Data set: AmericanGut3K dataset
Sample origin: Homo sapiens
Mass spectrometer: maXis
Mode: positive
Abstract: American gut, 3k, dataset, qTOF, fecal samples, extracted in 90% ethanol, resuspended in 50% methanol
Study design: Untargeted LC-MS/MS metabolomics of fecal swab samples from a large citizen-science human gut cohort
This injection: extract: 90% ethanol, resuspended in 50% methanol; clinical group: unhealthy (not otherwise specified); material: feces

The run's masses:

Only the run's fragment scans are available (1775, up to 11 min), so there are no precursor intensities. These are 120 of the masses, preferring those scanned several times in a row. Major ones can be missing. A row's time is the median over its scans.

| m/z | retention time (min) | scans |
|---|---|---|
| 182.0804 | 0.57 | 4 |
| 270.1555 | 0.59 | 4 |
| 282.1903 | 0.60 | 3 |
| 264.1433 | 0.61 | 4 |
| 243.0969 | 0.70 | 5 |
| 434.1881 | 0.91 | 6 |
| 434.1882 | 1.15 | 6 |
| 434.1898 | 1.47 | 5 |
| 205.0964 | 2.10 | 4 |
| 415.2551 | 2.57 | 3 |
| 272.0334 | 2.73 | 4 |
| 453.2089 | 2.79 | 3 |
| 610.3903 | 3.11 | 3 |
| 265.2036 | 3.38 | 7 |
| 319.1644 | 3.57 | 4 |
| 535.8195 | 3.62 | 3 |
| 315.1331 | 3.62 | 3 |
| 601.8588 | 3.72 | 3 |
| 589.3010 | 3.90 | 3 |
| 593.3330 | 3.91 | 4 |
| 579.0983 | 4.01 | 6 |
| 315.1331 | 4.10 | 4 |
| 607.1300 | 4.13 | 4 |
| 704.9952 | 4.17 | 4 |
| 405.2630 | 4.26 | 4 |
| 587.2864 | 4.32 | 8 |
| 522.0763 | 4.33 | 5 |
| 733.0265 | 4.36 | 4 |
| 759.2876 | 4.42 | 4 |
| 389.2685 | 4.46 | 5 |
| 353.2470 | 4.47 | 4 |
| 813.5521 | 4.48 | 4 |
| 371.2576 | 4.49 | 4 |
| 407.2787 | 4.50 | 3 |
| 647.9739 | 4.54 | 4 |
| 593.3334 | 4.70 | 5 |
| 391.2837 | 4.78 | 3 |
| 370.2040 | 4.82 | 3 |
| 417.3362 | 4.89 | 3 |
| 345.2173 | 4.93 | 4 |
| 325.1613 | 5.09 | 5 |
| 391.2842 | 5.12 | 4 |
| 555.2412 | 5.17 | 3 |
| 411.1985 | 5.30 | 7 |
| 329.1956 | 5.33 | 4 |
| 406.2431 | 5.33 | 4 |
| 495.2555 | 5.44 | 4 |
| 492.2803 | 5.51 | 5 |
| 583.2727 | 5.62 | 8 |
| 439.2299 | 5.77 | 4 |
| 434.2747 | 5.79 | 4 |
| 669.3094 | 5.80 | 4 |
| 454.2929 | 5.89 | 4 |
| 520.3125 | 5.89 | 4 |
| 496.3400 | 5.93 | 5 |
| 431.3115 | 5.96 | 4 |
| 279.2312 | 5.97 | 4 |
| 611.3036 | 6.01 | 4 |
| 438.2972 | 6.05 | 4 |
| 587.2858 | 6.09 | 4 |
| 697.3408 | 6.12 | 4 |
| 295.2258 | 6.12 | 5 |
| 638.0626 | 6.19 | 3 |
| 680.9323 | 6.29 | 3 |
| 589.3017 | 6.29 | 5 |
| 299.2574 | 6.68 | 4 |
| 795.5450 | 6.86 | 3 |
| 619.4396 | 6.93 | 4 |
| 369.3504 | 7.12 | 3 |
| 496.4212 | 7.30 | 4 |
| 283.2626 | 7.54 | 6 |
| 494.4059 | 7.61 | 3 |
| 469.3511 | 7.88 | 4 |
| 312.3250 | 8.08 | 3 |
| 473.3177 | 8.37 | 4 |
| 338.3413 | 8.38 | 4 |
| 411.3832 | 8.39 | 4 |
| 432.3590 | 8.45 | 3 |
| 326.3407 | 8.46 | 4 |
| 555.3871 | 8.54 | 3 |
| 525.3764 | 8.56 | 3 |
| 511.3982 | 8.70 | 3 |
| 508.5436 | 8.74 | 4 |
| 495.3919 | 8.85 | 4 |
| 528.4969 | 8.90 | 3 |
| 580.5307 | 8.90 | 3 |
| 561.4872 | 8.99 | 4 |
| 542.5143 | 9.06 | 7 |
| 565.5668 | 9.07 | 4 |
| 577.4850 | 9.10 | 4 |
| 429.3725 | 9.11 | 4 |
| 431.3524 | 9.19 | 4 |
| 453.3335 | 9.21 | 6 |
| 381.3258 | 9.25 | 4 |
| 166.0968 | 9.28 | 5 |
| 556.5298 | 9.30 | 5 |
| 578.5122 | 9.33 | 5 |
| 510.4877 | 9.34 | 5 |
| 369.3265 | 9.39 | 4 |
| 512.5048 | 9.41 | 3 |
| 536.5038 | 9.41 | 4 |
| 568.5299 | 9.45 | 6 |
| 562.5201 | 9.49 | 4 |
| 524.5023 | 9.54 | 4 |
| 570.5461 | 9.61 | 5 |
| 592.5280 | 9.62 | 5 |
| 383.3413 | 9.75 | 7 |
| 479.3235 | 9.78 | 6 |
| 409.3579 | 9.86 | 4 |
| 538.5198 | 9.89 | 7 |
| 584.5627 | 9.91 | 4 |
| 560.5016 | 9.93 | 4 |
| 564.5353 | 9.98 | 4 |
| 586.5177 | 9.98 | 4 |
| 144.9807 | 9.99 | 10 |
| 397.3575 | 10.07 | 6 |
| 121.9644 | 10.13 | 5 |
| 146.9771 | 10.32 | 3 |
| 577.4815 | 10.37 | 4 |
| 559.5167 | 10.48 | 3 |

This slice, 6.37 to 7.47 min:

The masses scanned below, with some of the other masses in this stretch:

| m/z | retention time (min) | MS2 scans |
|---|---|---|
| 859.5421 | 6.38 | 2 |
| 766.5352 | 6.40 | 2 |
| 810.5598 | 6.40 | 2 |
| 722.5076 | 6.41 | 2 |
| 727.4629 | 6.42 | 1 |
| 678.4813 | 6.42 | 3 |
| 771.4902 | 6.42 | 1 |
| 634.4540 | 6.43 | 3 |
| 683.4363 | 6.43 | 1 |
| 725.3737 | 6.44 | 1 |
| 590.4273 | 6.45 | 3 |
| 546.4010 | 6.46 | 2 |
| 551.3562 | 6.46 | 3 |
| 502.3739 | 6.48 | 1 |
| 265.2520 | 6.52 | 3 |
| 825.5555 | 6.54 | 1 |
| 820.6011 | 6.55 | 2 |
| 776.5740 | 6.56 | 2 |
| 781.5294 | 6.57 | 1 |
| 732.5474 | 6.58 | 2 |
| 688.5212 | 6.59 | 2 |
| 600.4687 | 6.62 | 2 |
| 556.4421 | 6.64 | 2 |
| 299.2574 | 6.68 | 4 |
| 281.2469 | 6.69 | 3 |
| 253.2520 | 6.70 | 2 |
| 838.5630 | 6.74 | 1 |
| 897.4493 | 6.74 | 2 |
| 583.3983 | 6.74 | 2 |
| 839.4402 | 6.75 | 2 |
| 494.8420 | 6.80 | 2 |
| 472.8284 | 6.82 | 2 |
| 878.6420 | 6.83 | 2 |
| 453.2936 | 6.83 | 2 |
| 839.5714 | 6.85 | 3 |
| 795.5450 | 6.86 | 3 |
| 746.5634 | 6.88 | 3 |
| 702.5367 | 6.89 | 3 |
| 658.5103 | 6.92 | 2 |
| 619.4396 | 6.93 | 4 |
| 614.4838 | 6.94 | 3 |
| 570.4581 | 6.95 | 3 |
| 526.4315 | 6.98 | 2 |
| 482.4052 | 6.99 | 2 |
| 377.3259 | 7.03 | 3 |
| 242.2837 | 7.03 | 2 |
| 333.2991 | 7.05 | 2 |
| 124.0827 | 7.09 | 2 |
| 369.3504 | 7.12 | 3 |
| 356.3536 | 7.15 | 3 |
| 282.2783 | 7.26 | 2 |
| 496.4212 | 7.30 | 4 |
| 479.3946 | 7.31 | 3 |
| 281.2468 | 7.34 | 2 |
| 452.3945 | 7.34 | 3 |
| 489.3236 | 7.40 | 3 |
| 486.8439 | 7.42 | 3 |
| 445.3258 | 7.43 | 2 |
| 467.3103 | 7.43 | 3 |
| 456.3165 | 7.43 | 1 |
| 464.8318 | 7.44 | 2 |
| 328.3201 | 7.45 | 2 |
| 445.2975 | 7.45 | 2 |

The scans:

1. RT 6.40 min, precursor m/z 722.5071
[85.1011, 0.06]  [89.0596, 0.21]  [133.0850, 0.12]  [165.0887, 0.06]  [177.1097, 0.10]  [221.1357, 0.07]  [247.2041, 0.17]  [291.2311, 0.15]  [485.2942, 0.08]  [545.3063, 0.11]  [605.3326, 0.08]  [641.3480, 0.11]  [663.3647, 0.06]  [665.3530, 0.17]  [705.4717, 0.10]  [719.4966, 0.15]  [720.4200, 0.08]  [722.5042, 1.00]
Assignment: Ion formula probably C37H72NO12+.

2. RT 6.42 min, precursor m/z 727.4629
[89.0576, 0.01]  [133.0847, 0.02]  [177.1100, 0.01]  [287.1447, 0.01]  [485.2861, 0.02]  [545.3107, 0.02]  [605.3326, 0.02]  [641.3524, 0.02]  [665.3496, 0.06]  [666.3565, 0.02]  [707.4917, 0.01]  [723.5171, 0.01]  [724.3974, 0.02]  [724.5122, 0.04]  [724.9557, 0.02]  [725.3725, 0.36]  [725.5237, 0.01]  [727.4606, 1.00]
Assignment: Ion formula probably C37H68NaO12+. This ion alone may not settle the call.

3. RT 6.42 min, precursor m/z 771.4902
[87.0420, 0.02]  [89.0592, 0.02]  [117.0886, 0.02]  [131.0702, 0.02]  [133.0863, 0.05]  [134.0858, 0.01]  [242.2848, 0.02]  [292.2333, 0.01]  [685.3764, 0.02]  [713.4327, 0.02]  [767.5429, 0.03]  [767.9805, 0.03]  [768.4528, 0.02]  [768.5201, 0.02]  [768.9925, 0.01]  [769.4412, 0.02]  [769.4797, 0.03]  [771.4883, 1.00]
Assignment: Ion formula probably C39H72NaO13+. A better scan would help confirm this.

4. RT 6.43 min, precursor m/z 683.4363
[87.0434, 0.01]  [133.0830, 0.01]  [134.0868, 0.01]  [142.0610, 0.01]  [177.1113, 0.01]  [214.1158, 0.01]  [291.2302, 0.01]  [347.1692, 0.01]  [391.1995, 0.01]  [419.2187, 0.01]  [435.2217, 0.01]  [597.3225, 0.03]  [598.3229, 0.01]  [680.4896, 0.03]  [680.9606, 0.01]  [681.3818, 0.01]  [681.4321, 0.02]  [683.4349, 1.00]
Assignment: Ion formula probably C35H64NaO11+. This ion alone may not settle the call.

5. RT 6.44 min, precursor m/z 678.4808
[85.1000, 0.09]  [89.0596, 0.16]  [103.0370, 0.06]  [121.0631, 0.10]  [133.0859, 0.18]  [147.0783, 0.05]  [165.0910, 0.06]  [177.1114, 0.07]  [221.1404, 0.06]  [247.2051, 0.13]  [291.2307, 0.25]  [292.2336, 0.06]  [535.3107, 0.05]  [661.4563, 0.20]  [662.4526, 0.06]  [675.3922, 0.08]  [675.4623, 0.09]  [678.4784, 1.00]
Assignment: Ion formula probably C35H68NO11+. Estimated probability 0.75. Class: Phenol ethers.
Peak assignments:
- 678.4784 C35H68NO11+ precursor
- 535.3107 C26H47O11+
- 291.2307 C19H31O2+
- 247.2051 C17H27O+
- 221.1404 C13H19NO2+•
- 177.1114 C8H17O4+
- 165.0910 C10H13O2+
- 133.0859 C6H13O3+
- 89.0596 C4H9O2+
- 85.1000 C6H13+

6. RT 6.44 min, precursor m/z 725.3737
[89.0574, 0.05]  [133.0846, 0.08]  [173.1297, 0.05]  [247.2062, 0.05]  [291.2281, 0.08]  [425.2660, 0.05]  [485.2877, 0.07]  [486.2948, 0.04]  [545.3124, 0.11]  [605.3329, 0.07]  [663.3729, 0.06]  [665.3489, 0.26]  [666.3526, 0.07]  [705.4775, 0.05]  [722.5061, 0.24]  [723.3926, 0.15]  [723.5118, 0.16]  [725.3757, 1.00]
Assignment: Ion formula probably C35H58NaO14+. A better scan would help confirm this. Estimated probability 0.68.
Peak assignments:
- 725.3757 C35H58NaO14+ precursor
- 665.3489 C33H54NaO12+ (loss of C2H4O2)
- 663.3729 C34H56NaO11+ (loss of CH2O3)
- 605.3329 C33H49O10+
- 545.3124 C24H49O13+
- 486.2948 C27H43NaO6+•
- 485.2877 C27H42NaO6+
- 425.2660 C25H38NaO4+
- 291.2281 C17H32NaO2+
- 247.2062 C17H27O+
- 133.0846 C6H13O3+

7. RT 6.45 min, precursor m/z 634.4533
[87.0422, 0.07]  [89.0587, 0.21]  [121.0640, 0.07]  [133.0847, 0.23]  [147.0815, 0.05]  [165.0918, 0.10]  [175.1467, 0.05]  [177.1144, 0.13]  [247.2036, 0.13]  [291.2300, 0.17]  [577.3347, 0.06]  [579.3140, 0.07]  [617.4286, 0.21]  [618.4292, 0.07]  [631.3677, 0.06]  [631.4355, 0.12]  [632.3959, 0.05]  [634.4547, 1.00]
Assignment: Composition C33H64NO10+; not identified further. Estimated probability 1.00.
Peak assignments:
- 634.4547 C33H64NO10+ precursor
- 617.4286 C33H61O10+ (loss of NH3)
- 291.2300 C19H31O2+
- 247.2036 C17H27O+
- 177.1144 C11H15NO+•
- 175.1467 C13H19+
- 133.0847 C6H13O3+
- 121.0640 C8H9O+
- 89.0587 C4H9O2+

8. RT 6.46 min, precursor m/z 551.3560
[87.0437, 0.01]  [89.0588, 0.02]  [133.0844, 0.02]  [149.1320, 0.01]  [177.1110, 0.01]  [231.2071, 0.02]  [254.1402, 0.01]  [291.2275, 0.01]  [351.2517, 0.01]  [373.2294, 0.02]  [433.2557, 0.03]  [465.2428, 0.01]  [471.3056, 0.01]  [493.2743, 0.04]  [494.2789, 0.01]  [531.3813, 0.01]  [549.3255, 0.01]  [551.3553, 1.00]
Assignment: C29H52NaO8+; most likely C29H52O8 as [M+Na]+. No structure assigned. This ion alone may not settle the call. Estimated probability 0.89.
Peak assignments:
- 551.3553 C29H52NaO8+ precursor
- 493.2743 C25H42NaO8+ (loss of C4H10)
- 465.2428 C23H38NaO8+ (loss of C6H14)
- 433.2557 C23H38NaO6+
- 291.2275 C17H32NaO2+
- 149.1320 C11H17+
- 87.0437 C4H7O2+

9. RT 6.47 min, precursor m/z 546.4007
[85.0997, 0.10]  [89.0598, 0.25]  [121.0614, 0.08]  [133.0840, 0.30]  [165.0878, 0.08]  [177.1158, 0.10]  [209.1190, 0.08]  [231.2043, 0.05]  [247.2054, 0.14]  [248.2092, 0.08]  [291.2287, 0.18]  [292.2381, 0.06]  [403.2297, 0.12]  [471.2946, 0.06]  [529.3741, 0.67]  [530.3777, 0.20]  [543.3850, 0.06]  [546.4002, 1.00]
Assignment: Elutes with scan 8, and the two masses fit one molecule, C29H52O8, as [M+Na]+ there and [M+NH4]+ here. The ion is then C29H56NO8+.
Peak assignments:
- 546.4002 C29H56NO8+ precursor
- 529.3741 C29H53O8+ (loss of NH3)
- 403.2297 C20H35O8+
- 247.2054 C17H27O+
- 209.1190 C15H15N+•
Ranked candidates for C29H52O8 [M+NH4]+:
- CCCCCCC(C)(C)c1ccc(OCCOCCOCCOCCOCCOCCOCCO)cc1 (0.21)
- CCCCCCCCCc1ccc(OCCOCCOCCOCCOCCOCCOCCO)cc1 (0.12)
- something else (0.67)

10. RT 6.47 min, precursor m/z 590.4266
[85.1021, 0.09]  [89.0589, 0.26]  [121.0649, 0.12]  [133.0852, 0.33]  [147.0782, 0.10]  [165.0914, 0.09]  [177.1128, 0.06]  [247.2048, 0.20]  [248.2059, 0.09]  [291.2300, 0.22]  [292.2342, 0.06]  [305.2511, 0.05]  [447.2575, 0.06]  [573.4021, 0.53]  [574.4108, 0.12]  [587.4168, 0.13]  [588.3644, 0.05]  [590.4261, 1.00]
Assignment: C31H60NO9+; most likely C31H56O9 as [M+NH4]+. No structure assigned. Estimated probability 0.76.
Peak assignments:
- 590.4261 C31H60NO9+ precursor
- 573.4021 C31H57O9+ (loss of NH3)
- 447.2575 C22H39O9+
- 291.2300 C19H31O2+
- 247.2048 C17H27O+
- 165.0914 C10H13O2+
- 121.0649 C8H9O+
- 85.1021 C6H13+
Ranked candidates for C31H56O9 [M+NH4]+:
- CCCCCCC(C)(C)c1ccc(OCCOCCOCCOCCOCCOCCOCCOCCO)cc1 (0.19)
- CCCCCCCCCc1ccc(OCCOCCOCCOCCOCCOCCOCCOCCO)cc1 (0.18)
- something else (0.63)

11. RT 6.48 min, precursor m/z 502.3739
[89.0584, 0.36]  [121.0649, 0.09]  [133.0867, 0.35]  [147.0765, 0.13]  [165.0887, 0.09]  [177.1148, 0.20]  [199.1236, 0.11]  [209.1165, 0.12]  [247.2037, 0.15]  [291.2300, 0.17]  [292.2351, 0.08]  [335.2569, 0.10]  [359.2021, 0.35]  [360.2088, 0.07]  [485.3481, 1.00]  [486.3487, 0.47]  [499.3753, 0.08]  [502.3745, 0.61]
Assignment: C27H52NO7+; most likely C27H48O7 as [M+NH4]+. No structure assigned. Estimated probability 0.81.
Peak assignments:
- 502.3745 C27H52NO7+ precursor
- 485.3481 C27H49O7+ (loss of NH3)
- 247.2037 C17H27O+
- 209.1165 C12H17O3+
- 121.0649 C8H9O+
Ranked candidates for C27H48O7 [M+NH4]+:
- CCCCCCC(C)(C)c1ccc(OCCOCCOCCOCCOCCOCCO)cc1 (0.50)
- something else (0.50)

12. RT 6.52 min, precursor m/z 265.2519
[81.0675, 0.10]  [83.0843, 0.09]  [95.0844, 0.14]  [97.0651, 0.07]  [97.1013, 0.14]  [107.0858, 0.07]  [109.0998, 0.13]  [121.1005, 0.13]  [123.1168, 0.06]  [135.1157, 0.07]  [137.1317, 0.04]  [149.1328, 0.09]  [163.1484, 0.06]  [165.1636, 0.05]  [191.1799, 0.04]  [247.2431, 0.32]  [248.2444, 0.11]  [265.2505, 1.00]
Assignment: Composition C18H33O+; not identified further. Estimated probability 1.00. Class: Fatty Acyls.
Peak assignments:
- 265.2505 C18H33O+ precursor
- 247.2431 C18H31+ (loss of H2O)
- 191.1799 C14H23+ (loss of C4H10O)
- 165.1636 C12H21+
- 163.1484 C12H19+
- 149.1328 C11H17+
- 137.1317 C10H17+
- 135.1157 C10H15+
- 123.1168 C9H15+
- 121.1005 C9H13+
- 107.0858 C8H11+
- 97.1013 C7H13+
- 97.0651 C6H9O+
- 95.0844 C7H11+
- 83.0843 C6H11+

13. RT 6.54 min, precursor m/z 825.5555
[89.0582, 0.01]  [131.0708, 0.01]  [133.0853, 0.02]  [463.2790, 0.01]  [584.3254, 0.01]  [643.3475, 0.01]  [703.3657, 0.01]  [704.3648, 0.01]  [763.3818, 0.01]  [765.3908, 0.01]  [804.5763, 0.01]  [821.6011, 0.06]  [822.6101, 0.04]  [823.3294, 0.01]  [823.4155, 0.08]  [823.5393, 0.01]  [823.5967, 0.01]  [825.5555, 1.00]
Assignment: Ion formula probably C40H82NaO15+. This ion alone may not settle the call.

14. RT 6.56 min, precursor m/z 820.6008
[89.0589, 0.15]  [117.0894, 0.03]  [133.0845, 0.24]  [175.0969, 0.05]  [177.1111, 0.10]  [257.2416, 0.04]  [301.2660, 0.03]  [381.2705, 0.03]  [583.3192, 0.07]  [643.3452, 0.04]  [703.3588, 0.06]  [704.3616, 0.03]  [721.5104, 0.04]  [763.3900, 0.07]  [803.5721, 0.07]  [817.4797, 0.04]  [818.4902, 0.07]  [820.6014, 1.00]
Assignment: C40H86NO15+; most likely C40H82O15 as [M+NH4]+. No structure assigned. Estimated probability 0.75. Class: Organooxygen compounds.
Peak assignments:
- 820.6014 C40H86NO15+ precursor
- 803.5721 C40H83O15+ (loss of NH3)
- 721.5104 C38H73O12+
- 177.1111 C8H17O4+
- 175.0969 C8H15O4+
- 133.0845 C6H13O3+
- 89.0589 C4H9O2+
Ranked candidates for C40H82O15 [M+NH4]+:
- CCCCCCCCCCCCOCCOCCOCCOCCOCCOCCOCCOCCOCCOCCOCCOCCOCCOCCO (0.43)
- CCCCCCOCCOCCOCCOCCOCCOCCOCCOCCOCCOCCOCCOCCOCCOCCOCCCCCC (0.16)
- something else (0.41)

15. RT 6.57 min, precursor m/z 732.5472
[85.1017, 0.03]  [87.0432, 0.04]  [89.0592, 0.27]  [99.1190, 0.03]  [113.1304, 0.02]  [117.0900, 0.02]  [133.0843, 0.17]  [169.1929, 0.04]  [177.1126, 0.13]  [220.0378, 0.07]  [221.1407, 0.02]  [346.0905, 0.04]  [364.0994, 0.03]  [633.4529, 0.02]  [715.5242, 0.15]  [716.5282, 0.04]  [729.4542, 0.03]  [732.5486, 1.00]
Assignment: [M+NH4]+ of C36H74O13; a weak lead is CCCCCCCCCCCCOCCOCCOCCOCCOCCOCCOCCOCCOCCOCCOCCOCCO or something close to it.

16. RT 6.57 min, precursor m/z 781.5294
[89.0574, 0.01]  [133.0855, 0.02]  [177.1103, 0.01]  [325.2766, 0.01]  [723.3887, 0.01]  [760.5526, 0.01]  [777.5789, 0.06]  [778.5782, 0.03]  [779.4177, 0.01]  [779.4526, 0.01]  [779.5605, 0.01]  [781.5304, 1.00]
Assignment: Ion formula probably C38H78NaO14+. This ion alone may not settle the call.

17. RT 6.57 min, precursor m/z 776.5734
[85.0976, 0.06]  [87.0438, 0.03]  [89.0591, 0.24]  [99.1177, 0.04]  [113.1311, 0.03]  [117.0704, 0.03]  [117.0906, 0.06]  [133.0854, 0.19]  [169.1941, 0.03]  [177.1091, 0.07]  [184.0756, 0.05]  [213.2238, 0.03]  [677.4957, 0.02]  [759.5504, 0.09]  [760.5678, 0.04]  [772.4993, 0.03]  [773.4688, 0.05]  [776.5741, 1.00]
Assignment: [M+NH4]+ of C38H78O14; a weak lead is CCCCCCCCCCCCOCCOCCOCCOCCOCCOCCOCCOCCOCCOCCOCCOCCOCCO or something close to it. Estimated probability 0.51. Class: Organooxygen compounds.
Peak assignments:
- 776.5741 C38H82NO14+ precursor
- 184.0756 C12H10NO+
- 169.1941 C12H25+
- 133.0854 C6H13O3+
- 117.0906 C6H13O2+
- 117.0704 C9H9+
- 113.1311 C8H17+
- 99.1177 C7H15+
- 89.0591 C4H9O2+
- 87.0438 C4H7O2+
Ranked candidates for C38H78O14 [M+NH4]+:
- CCCCCCCCCCCCOCCOCCOCCOCCOCCOCCOCCOCCOCCOCCOCCOCCOCCO (0.37)
- something else (0.63)

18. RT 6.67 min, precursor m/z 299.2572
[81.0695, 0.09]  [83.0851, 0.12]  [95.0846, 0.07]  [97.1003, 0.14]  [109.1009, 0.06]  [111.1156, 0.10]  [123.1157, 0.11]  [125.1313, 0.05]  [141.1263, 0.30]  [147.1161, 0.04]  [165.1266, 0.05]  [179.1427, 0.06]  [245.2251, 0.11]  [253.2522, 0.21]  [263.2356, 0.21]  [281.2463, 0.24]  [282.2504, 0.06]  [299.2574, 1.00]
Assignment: Composition C18H35O3+; not identified further. Estimated probability 1.00. Class: Fatty Acyls.
Peak assignments:
- 299.2574 C18H35O3+ precursor
- 281.2463 C18H33O2+ (loss of H2O)
- 263.2356 C18H31O+ (loss of 2 H2O)
- 253.2522 C17H33O+ (loss of CH2O2)
- 245.2251 C18H29+ (loss of 3 H2O)
- 147.1161 C11H15+
- 141.1263 C9H17O+
- 125.1313 C9H17+
- 123.1157 C9H15+
- 111.1156 C8H15+
- 109.1009 C8H13+
- 97.1003 C7H13+
- 95.0846 C7H11+
- 83.0851 C6H11+
- 81.0695 C6H9+

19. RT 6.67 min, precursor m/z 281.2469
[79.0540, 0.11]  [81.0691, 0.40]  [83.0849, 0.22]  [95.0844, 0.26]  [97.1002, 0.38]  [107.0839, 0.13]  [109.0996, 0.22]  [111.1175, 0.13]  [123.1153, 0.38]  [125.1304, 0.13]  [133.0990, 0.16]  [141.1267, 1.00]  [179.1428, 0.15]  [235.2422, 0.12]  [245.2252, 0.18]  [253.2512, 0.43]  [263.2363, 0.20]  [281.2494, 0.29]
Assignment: Composition C18H33O2+; not identified further. Estimated probability 1.00.
Peak assignments:
- 281.2494 C18H33O2+ precursor
- 263.2363 C18H31O+ (loss of H2O)
- 253.2512 C17H33O+ (loss of CO)
- 245.2252 C18H29+ (loss of 2 H2O)
- 235.2422 C17H31+ (loss of CH2O2)
- 179.1428 C12H19O+
- 141.1267 C9H17O+
- 111.1175 C8H15+
- 97.1002 C7H13+
- 95.0844 C7H11+
- 83.0849 C6H11+
- 81.0691 C6H9+
- 79.0540 C6H7+

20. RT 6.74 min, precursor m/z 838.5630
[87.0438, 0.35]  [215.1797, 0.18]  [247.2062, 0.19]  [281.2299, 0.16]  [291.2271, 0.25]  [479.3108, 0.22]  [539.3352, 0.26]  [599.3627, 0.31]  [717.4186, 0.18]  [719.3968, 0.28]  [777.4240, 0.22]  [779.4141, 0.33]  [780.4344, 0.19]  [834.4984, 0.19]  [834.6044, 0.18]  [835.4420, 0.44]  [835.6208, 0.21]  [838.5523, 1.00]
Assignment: Low-mass fragments fit 87.0438 C4H7O2+.

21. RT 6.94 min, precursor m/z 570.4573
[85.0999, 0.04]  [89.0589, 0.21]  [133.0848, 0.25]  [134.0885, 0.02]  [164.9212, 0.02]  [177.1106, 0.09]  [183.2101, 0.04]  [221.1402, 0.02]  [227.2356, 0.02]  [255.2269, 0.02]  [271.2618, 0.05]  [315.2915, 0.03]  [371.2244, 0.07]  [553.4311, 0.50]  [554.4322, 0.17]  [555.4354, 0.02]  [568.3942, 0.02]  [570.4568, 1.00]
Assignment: C29H64NO9+; most likely C29H60O9 as [M+NH4]+. No structure assigned. Estimated probability 0.96. Class: Organooxygen compounds.
Peak assignments:
- 570.4568 C29H64NO9+ precursor
- 553.4311 C29H61O9+ (loss of NH3)
- 371.2244 C16H35O9+
- 271.2618 C17H35O2+
- 227.2356 C15H31O+
- 183.2101 C13H27+
- 177.1106 C8H17O4+
- 133.0848 C6H13O3+
- 89.0589 C4H9O2+
- 85.0999 C6H13+
Ranked candidates for C29H60O9 [M+NH4]+:
- CCCCCCCCCCCCCOCCOCCOCCOCCOCCOCCOCCOCCO (0.33)
- CC(C)CCCCCCCCCCOCCOCCOCCOCCOCCOCCOCCOCCO (0.07)
- something else (0.60)

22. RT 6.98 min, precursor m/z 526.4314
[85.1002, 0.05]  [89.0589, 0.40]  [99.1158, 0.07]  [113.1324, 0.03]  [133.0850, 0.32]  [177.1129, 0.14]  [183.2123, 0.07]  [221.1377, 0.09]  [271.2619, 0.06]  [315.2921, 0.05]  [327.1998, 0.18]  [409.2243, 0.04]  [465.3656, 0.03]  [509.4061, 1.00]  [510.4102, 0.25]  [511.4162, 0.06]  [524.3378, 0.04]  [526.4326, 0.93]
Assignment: C27H60NO8+; most likely C27H56O8 as [M+NH4]+. No structure assigned. Estimated probability 0.91. Class: Organooxygen compounds.
Peak assignments:
- 526.4326 C27H60NO8+ precursor
- 509.4061 C27H57O8+ (loss of NH3)
- 327.1998 C14H31O8+
- 271.2619 C17H35O2+
- 99.1158 C7H15+
- 85.1002 C6H13+
Ranked candidates for C27H56O8 [M+NH4]+:
- CCCCCCCCCCCCCOCCOCCOCCOCCOCCOCCOCCO (0.23)
- CC(C)CCCCCCCCCCOCCOCCOCCOCCOCCOCCOCCO (0.16)
- something else (0.61)

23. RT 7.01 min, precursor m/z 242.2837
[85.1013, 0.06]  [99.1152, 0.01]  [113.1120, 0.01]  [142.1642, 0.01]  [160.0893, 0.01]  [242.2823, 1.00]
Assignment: Composition C16H36N+; not identified further. Estimated probability 1.00. Class: Organonitrogen compounds.
Peak assignments:
- 242.2823 C16H36N+ precursor
- 85.1013 C6H13+

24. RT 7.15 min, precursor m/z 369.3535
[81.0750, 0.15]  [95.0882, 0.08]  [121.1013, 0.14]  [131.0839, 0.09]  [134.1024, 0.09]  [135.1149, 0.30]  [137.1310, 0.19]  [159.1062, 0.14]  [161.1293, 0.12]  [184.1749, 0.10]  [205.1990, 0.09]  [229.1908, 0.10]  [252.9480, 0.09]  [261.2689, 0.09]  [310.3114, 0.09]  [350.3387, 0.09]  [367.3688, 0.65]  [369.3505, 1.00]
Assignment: Ion formula probably C27H45+. A better scan would help confirm this. Some main peaks are unassigned, so the spectrum may be mixed.

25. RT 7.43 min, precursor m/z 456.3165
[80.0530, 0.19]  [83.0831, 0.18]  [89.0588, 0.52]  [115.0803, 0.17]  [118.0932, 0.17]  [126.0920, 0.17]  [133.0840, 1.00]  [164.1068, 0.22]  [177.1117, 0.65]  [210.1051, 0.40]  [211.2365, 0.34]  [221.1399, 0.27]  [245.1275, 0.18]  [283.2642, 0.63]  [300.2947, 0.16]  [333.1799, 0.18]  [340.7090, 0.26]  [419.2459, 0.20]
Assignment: Low-mass fragments fit 126.0920 C7H12NO+, 89.0588 C4H9O2+. Often a marker: 89.0588 (polyethylene glycol unit); isomers are possible.

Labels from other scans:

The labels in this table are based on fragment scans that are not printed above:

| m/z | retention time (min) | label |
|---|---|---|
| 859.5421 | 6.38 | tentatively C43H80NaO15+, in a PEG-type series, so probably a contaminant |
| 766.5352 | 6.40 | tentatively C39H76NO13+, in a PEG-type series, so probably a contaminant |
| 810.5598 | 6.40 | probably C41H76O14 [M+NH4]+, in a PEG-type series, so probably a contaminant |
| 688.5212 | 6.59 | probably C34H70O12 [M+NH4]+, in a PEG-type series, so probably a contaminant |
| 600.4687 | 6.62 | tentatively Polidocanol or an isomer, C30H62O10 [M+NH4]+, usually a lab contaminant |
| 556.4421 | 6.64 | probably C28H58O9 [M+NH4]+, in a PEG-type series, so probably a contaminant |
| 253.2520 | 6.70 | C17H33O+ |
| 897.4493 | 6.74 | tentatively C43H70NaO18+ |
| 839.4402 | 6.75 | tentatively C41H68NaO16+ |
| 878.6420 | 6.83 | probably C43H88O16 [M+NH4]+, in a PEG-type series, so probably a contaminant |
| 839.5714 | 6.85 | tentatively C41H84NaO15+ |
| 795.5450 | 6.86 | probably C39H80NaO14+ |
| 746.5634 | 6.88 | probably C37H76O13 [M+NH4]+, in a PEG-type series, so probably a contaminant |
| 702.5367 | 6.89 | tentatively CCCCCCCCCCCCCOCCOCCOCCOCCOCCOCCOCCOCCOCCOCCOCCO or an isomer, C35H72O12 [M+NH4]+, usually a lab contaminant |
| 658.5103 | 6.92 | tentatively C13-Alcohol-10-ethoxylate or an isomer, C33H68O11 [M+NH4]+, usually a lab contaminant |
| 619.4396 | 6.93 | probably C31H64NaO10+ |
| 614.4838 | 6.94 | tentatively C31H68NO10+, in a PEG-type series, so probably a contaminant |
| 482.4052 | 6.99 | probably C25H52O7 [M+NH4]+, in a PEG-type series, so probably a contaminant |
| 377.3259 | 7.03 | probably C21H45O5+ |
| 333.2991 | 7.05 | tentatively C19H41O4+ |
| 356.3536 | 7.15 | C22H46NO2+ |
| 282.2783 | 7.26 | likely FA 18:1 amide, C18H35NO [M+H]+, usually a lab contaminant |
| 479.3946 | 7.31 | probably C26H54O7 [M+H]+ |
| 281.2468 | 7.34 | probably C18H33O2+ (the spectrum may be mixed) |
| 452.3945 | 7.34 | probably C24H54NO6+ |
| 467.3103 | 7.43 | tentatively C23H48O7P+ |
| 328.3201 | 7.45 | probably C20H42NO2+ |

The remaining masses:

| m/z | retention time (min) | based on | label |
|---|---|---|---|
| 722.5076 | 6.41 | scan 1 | tentatively C37H72NO12+, in a PEG-type series, so probably a contaminant |
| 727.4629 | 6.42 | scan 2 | tentatively C37H68NaO12+, in a PEG-type series, so probably a contaminant |
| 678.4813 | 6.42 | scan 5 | tentatively C35H68NO11+, in a PEG-type series, so probably a contaminant |
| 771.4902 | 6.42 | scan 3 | tentatively C39H72NaO13+, in a PEG-type series, so probably a contaminant |
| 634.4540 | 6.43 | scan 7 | C33H64NO10+, in a PEG-type series, so probably a contaminant |
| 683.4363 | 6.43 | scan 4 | tentatively C35H64NaO11+, in a PEG-type series, so probably a contaminant |
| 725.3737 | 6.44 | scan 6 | tentatively C35H58NaO14+ |
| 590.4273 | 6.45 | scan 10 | probably C31H56O9 [M+NH4]+, in a PEG-type series, so probably a contaminant |
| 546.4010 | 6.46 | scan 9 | probably C29H52O8 [M+NH4]+, in a PEG-type series, so probably a contaminant |
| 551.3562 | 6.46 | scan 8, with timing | probably [M+Na]+ of the molecule that gives 546.4010 (C29H52O8), in a PEG-type series, so probably a contaminant |
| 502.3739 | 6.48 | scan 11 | probably C27H48O7 [M+NH4]+, in a PEG-type series, so probably a contaminant |
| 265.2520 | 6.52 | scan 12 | C18H33O+ |
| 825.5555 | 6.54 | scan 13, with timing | probably [M+Na]+ of the molecule that gives 820.6011 (C40H82O15), in a PEG-type series, so probably a contaminant |
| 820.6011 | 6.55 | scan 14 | probably C40H82O15 [M+NH4]+, in a PEG-type series, so probably a contaminant |
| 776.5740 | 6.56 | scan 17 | tentatively CCCCCCCCCCCCOCCOCCOCCOCCOCCOCCOCCOCCOCCOCCOCCOCCOCCO or an isomer, C38H78O14 [M+NH4]+, usually a lab contaminant |
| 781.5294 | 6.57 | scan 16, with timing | probably [M+Na]+ of the molecule that gives 776.5740 (C38H78O14), usually a lab contaminant |
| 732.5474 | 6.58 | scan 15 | tentatively CCCCCCCCCCCCOCCOCCOCCOCCOCCOCCOCCOCCOCCOCCOCCOCCO or an isomer, C36H74O13 [M+NH4]+, usually a lab contaminant |
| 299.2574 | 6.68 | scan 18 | C18H35O3+ |
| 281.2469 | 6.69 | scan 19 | C18H33O2+ |
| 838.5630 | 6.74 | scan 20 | unknown |
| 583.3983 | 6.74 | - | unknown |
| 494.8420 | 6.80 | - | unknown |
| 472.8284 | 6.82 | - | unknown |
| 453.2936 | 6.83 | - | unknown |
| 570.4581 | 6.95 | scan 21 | probably C29H60O9 [M+NH4]+, in a PEG-type series, so probably a contaminant |
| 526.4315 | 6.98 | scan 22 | probably C27H56O8 [M+NH4]+, in a PEG-type series, so probably a contaminant |
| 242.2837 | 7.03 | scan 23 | C16H36N+ |
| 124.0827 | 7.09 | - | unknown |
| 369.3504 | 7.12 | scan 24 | tentatively C27H45+ (the spectrum may be mixed) |
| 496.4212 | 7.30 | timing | probably [M+NH4]+ of the molecule that gives 479.3946 (C26H54O7) |
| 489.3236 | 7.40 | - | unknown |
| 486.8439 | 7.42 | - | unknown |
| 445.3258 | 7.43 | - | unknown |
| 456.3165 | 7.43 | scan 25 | unknown |
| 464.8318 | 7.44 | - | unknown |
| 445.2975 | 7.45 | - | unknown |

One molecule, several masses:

- At 6.46 min, 2 masses probably come from one molecule, C29H52O8, in a PEG-type series, so probably a contaminant: 546.4010 [M+NH4]+ and 551.3562 [M+Na]+.
- At 6.55 min, 2 masses probably come from one molecule, C40H82O15, in a PEG-type series, so probably a contaminant: 820.6011 [M+NH4]+ and 825.5555 [M+Na]+.
- At 6.56 min, 2 masses probably come from one molecule, tentatively CCCCCCCCCCCCOCCOCCOCCOCCOCCOCCOCCOCCOCCOCCOCCOCCOCCO or an isomer (C38H78O14), usually a lab contaminant: 776.5740 [M+NH4]+ and 781.5294 [M+Na]+.
- At 7.31 min, 2 masses probably come from one molecule, C26H54O7: 479.3946 [M+H]+ and 496.4212 [M+NH4]+.